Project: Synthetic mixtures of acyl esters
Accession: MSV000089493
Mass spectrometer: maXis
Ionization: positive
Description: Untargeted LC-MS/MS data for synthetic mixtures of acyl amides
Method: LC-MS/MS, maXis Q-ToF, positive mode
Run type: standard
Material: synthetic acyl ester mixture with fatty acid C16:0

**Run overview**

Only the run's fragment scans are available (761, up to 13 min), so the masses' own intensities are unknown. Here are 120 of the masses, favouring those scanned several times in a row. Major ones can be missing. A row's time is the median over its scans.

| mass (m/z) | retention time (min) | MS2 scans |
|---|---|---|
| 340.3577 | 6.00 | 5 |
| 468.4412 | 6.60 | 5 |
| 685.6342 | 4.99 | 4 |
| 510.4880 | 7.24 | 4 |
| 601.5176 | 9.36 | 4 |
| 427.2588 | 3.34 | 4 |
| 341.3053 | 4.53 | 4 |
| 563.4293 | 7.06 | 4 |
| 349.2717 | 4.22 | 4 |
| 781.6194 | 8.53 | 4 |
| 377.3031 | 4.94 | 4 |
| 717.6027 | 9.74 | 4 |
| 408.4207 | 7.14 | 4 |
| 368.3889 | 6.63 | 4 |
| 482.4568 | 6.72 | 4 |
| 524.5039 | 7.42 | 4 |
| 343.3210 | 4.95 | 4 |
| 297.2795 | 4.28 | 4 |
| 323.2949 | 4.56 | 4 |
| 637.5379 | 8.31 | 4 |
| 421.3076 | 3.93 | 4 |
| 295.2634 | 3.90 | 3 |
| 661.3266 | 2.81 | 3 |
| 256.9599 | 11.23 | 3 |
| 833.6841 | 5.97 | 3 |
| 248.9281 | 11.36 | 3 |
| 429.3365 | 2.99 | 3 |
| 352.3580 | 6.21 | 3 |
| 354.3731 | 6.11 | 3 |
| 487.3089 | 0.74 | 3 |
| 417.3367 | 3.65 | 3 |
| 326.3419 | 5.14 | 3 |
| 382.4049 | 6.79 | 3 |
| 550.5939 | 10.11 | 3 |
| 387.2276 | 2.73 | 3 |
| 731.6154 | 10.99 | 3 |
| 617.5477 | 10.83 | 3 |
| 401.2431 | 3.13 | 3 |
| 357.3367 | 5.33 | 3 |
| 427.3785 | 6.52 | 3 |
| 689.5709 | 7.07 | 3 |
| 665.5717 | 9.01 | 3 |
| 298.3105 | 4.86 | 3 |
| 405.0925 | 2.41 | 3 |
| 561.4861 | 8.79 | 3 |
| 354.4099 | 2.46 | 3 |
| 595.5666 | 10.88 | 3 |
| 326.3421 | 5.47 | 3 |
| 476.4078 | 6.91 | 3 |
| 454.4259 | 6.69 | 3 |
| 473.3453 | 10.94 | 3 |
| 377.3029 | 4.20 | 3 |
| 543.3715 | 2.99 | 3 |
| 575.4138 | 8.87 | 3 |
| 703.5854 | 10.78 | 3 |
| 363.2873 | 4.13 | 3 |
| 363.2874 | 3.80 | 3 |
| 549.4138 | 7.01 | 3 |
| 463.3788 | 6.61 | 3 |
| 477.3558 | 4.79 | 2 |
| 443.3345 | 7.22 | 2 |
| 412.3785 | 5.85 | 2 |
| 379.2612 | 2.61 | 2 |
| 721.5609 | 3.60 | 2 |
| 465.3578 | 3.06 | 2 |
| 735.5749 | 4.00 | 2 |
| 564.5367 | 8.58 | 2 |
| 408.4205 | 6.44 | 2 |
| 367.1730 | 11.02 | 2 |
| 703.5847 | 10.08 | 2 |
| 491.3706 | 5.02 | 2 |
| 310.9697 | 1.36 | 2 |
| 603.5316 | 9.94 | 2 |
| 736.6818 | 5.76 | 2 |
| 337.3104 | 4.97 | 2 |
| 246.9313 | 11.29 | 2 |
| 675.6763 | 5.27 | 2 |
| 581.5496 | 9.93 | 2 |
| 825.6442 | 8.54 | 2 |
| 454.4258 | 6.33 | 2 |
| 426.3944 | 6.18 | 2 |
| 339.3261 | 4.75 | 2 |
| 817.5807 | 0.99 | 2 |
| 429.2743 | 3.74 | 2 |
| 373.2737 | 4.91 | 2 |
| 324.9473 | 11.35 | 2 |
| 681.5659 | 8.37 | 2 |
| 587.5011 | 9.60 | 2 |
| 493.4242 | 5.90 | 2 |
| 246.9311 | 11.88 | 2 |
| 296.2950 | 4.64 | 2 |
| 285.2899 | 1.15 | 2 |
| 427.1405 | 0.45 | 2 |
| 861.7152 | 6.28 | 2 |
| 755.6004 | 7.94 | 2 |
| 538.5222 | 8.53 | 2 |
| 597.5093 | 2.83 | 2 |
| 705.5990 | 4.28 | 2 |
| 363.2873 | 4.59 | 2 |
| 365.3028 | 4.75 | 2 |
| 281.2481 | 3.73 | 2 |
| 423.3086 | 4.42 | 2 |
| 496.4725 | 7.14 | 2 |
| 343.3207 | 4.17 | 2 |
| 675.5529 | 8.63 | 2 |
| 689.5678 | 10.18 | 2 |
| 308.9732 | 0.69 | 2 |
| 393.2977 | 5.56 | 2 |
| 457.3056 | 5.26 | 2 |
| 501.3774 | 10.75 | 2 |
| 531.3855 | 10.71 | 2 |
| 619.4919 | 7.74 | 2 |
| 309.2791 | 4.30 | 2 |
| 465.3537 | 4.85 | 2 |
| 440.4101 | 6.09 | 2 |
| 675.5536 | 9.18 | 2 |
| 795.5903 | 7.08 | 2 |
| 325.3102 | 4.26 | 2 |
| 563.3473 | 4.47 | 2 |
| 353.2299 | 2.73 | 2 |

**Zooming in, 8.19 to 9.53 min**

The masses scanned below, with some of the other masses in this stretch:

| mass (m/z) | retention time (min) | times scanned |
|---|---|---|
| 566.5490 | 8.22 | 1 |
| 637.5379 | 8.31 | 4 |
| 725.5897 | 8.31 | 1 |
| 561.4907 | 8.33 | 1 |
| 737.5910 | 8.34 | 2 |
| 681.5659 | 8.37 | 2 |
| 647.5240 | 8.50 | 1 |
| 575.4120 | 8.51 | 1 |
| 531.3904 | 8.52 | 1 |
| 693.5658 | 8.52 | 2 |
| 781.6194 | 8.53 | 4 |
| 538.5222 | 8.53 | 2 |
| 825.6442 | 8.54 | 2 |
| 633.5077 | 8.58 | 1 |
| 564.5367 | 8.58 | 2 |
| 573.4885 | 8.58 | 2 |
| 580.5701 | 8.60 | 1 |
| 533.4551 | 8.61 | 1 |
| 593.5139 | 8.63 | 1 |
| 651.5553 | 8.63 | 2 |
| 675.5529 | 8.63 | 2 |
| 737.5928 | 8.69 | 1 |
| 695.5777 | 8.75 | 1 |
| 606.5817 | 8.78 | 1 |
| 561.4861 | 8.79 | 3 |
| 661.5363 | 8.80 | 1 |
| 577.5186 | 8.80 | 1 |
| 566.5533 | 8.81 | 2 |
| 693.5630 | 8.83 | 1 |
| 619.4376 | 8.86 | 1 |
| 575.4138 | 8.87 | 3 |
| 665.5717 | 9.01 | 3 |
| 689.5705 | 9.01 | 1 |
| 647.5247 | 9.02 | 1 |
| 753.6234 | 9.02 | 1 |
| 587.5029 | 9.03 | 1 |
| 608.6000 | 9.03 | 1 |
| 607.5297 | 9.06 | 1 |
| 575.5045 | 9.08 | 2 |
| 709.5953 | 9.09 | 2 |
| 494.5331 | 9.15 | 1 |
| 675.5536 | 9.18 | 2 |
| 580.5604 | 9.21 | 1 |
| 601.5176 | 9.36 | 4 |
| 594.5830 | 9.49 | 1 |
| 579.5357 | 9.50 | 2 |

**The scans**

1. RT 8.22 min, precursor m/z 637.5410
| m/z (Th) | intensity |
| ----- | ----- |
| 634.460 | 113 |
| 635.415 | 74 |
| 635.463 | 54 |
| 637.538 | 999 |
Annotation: Ion formula probably C39H73O6+. Another ion of the same compound would help confirm this.

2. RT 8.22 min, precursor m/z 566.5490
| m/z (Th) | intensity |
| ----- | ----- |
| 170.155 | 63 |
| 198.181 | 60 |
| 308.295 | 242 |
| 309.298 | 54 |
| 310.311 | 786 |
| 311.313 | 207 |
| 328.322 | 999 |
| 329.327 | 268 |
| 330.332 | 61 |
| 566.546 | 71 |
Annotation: The ion is C36H72NO3+. Confidence 0.99.
Chance of each structure for C36H71NO3 [M+H]+:
N-hexadecanoyl-N-(2-hydroxyethyl)octadecanamide, CCCCCCCCCCCCCCCCCC(=O)N(CCO)C(=O)CCCCCCCCCCCCCCC 0.12
other 0.88

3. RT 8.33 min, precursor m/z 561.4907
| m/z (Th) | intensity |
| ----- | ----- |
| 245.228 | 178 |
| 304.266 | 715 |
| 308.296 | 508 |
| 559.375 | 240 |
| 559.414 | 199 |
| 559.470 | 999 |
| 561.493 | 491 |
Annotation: Ion formula probably C36H65O4+. This scan alone may not settle the call.

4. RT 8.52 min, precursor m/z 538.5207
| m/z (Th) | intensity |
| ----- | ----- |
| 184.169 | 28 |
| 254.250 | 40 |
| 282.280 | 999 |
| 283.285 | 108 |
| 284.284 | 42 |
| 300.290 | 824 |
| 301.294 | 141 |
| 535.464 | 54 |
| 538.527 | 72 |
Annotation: Ion C34H68NO3+, likely [M+H]+ of C34H67NO3; structure open. Confidence 0.95.
Chance of each structure for C34H67NO3 [M+H]+:
2-(hexadecanoylamino)ethyl hexadecanoate, CCCCCCCCCCCCCCCC(=O)NCCOC(=O)CCCCCCCCCCCCCCC 0.25
N-hexadecanoyl-N-(2-hydroxyethyl)hexadecanamide, CCCCCCCCCCCCCCCC(=O)N(CCO)C(=O)CCCCCCCCCCCCCCC 0.06
other 0.69

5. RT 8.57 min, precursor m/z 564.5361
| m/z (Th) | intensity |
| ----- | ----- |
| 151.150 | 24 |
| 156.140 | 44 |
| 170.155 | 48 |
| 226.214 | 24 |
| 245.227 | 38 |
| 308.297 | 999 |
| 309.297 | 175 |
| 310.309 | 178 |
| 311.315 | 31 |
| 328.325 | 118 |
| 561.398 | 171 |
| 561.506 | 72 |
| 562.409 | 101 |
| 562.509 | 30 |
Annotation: The ion is C36H70NO3+. This scan alone may not settle the call.

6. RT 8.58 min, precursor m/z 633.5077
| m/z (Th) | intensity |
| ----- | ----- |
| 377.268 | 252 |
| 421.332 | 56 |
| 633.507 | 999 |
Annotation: Ion formula probably C37H70NaO6+. This scan alone may not settle the call.

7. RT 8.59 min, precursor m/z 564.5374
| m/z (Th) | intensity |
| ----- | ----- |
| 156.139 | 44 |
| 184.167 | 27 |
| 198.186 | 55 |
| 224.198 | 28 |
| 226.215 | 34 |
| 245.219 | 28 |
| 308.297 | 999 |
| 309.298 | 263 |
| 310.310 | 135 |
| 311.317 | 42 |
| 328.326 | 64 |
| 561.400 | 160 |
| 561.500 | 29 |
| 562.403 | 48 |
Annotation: The ion is C36H70NO3+. This scan alone may not settle the call.

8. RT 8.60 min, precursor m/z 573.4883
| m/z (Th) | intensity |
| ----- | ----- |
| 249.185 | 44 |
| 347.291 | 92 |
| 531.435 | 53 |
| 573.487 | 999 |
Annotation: Ion formula probably C35H66NaO4+. Another ion of the same compound would help confirm this. Confidence 0.53.

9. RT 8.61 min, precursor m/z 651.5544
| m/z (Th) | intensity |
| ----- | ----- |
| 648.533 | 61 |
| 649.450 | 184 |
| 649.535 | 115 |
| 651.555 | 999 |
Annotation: Ion formula probably C40H75O6+. Another ion of the same compound would help confirm this.

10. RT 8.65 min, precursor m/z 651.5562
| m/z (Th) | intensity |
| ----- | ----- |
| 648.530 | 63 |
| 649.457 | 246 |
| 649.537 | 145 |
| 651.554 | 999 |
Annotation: Ion formula probably C40H75O6+. Another ion of the same compound would help confirm this.

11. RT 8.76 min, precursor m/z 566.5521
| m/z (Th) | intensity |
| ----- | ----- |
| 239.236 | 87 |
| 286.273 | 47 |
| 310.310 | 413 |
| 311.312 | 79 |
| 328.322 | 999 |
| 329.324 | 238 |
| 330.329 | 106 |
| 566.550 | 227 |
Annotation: The ion is C36H72NO3+.

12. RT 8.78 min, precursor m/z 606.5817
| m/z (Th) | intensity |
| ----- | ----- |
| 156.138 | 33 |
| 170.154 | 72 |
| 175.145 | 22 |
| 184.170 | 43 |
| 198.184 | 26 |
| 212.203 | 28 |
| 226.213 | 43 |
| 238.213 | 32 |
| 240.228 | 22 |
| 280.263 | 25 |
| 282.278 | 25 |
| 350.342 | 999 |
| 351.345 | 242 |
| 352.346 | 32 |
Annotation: Ion formula probably C39H76NO3+. Confidence 0.55.

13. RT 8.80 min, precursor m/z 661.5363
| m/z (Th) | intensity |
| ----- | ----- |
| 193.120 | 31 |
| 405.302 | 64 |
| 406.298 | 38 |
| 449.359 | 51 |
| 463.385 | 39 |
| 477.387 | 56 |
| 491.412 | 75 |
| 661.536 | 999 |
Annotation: Ion formula probably C39H74NaO6+. This scan alone may not settle the call.

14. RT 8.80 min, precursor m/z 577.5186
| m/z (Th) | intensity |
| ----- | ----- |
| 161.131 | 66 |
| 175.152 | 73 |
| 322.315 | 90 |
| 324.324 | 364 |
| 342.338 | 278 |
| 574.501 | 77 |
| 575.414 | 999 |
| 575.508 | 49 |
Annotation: The ion is C37H69O4+. This scan alone may not settle the call. Much of the strong signal is not assigned to this ion.

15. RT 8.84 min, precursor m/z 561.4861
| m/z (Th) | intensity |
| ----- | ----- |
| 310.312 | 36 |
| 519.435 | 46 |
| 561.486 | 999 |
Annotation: Ion formula probably C34H66NaO4+. This scan alone may not settle the call.

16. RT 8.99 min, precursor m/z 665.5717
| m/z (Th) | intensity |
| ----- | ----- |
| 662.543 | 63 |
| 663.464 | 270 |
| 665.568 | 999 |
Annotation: Ion formula probably C41H77O6+. Another ion of the same compound would help confirm this.

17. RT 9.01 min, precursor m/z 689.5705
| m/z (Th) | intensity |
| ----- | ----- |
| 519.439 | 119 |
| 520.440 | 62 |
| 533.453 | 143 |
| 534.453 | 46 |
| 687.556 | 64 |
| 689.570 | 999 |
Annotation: Ion C41H78NaO6+, likely [M+Na]+ of C41H78O6; structure open. This scan alone may not settle the call. Confidence 0.86.

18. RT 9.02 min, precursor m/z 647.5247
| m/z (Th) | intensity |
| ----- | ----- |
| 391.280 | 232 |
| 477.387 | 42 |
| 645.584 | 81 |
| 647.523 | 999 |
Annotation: Ion formula probably C38H72NaO6+.

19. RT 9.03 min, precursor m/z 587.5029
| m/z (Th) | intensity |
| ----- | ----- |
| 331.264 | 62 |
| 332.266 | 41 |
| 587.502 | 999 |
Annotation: Ion formula probably C36H68NaO4+. This scan alone may not settle the call.

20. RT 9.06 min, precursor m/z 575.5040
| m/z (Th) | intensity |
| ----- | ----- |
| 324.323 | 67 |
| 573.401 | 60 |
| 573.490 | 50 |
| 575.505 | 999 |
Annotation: Ion formula probably C37H67O4+.

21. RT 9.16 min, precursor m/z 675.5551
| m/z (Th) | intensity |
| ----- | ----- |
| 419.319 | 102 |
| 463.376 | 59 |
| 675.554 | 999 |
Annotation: Ion formula probably C40H76NaO6+. This scan alone may not settle the call.

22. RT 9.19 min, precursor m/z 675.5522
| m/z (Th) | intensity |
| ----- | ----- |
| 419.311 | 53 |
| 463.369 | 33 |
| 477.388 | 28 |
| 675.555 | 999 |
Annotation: Ion formula probably C40H76NaO6+. This scan alone may not settle the call.

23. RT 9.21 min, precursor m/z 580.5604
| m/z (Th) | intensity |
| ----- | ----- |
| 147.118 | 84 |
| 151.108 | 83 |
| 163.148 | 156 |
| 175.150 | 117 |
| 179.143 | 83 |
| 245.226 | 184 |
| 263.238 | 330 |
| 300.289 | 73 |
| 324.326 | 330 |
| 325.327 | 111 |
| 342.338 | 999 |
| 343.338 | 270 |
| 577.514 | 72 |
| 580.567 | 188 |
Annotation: Fragments with one fitting formula: 163.148 C12H19+.

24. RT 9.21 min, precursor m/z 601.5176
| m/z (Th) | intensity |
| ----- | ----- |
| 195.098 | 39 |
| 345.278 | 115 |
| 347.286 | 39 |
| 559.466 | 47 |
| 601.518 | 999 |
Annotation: The ion is C37H70NaO4+. Another ion of the same compound would help confirm this.

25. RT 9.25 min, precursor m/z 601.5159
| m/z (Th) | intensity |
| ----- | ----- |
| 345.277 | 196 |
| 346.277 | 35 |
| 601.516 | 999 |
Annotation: Tentatively 9-[(Z)-octadec-9-enoyl]oxynonadecanoic acid, CCCCCCCCC=CCCCCCCCC(=O)OC(CCCCCCCCCC)CCCCCCCC(=O)O or a related isomer (C37H70O4, [M+Na]+). Another ion of the same compound would help confirm this. Confidence 0.51.

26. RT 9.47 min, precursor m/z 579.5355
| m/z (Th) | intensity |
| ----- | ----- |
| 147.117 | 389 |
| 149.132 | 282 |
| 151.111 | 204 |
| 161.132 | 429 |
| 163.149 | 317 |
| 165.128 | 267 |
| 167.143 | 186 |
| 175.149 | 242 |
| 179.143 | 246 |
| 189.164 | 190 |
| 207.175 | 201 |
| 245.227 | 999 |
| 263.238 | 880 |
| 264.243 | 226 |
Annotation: The ion is C37H71O4+. Confidence 0.98. Class: Fatty Acyls.

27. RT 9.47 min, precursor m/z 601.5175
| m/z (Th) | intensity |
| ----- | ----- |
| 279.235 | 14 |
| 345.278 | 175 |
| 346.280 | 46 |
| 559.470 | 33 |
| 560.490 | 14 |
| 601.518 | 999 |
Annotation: Mass differences fit C3H6 to 559.470. The ion is C37H70NaO4+. Another ion of the same compound would help confirm this.

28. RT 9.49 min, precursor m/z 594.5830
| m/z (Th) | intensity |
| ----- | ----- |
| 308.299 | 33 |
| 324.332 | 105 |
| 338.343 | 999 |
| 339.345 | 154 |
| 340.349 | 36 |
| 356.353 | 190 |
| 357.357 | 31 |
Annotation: Ion formula probably C38H76NO3+.

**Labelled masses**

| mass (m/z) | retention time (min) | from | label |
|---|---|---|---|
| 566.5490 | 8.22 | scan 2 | C36H72NO3+ |
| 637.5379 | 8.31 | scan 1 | tentatively C39H73O6+ |
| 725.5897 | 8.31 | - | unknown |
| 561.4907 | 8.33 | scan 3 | tentatively C36H65O4+ |
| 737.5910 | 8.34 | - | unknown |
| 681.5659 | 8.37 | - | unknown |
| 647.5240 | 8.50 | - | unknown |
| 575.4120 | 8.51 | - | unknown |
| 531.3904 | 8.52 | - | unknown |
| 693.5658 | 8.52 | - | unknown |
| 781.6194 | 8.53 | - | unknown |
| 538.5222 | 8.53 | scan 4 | probably C34H67NO3 [M+H]+ |
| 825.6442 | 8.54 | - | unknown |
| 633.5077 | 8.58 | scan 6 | tentatively C37H70NaO6+ |
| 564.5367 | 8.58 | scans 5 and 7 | probably C36H70NO3+ |
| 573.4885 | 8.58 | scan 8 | tentatively C35H66NaO4+ |
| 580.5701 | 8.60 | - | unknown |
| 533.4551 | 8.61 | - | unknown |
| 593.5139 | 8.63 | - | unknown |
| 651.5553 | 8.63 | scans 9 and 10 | tentatively C40H75O6+ |
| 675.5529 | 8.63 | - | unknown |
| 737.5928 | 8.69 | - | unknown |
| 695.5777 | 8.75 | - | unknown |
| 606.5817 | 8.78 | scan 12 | tentatively C39H76NO3+ |
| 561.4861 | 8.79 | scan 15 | tentatively C34H66NaO4+ |
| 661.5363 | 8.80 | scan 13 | tentatively C39H74NaO6+ |
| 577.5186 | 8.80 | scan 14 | probably C37H69O4+ (the spectrum may be mixed) |
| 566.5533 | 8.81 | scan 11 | probably C36H72NO3+ |
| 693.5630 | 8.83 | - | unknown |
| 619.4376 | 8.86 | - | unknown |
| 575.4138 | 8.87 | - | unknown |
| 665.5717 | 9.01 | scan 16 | tentatively C41H77O6+ |
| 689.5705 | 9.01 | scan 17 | probably C41H78O6 [M+Na]+ |
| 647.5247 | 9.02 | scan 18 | tentatively C38H72NaO6+ |
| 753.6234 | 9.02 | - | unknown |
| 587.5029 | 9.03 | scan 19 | tentatively C36H68NaO4+ |
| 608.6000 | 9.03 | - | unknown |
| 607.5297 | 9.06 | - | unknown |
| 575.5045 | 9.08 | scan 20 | tentatively C37H67O4+ |
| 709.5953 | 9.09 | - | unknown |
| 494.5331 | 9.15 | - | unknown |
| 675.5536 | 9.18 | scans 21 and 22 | tentatively C40H76NaO6+ |
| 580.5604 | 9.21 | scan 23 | unknown |
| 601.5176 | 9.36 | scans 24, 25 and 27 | tentatively 9-[(Z)-octadec-9-enoyl]oxynonadecanoic acid or an isomer, C37H70O4 [M+Na]+ |
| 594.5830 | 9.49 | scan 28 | tentatively C38H76NO3+ |
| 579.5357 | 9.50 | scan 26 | C37H71O4+ |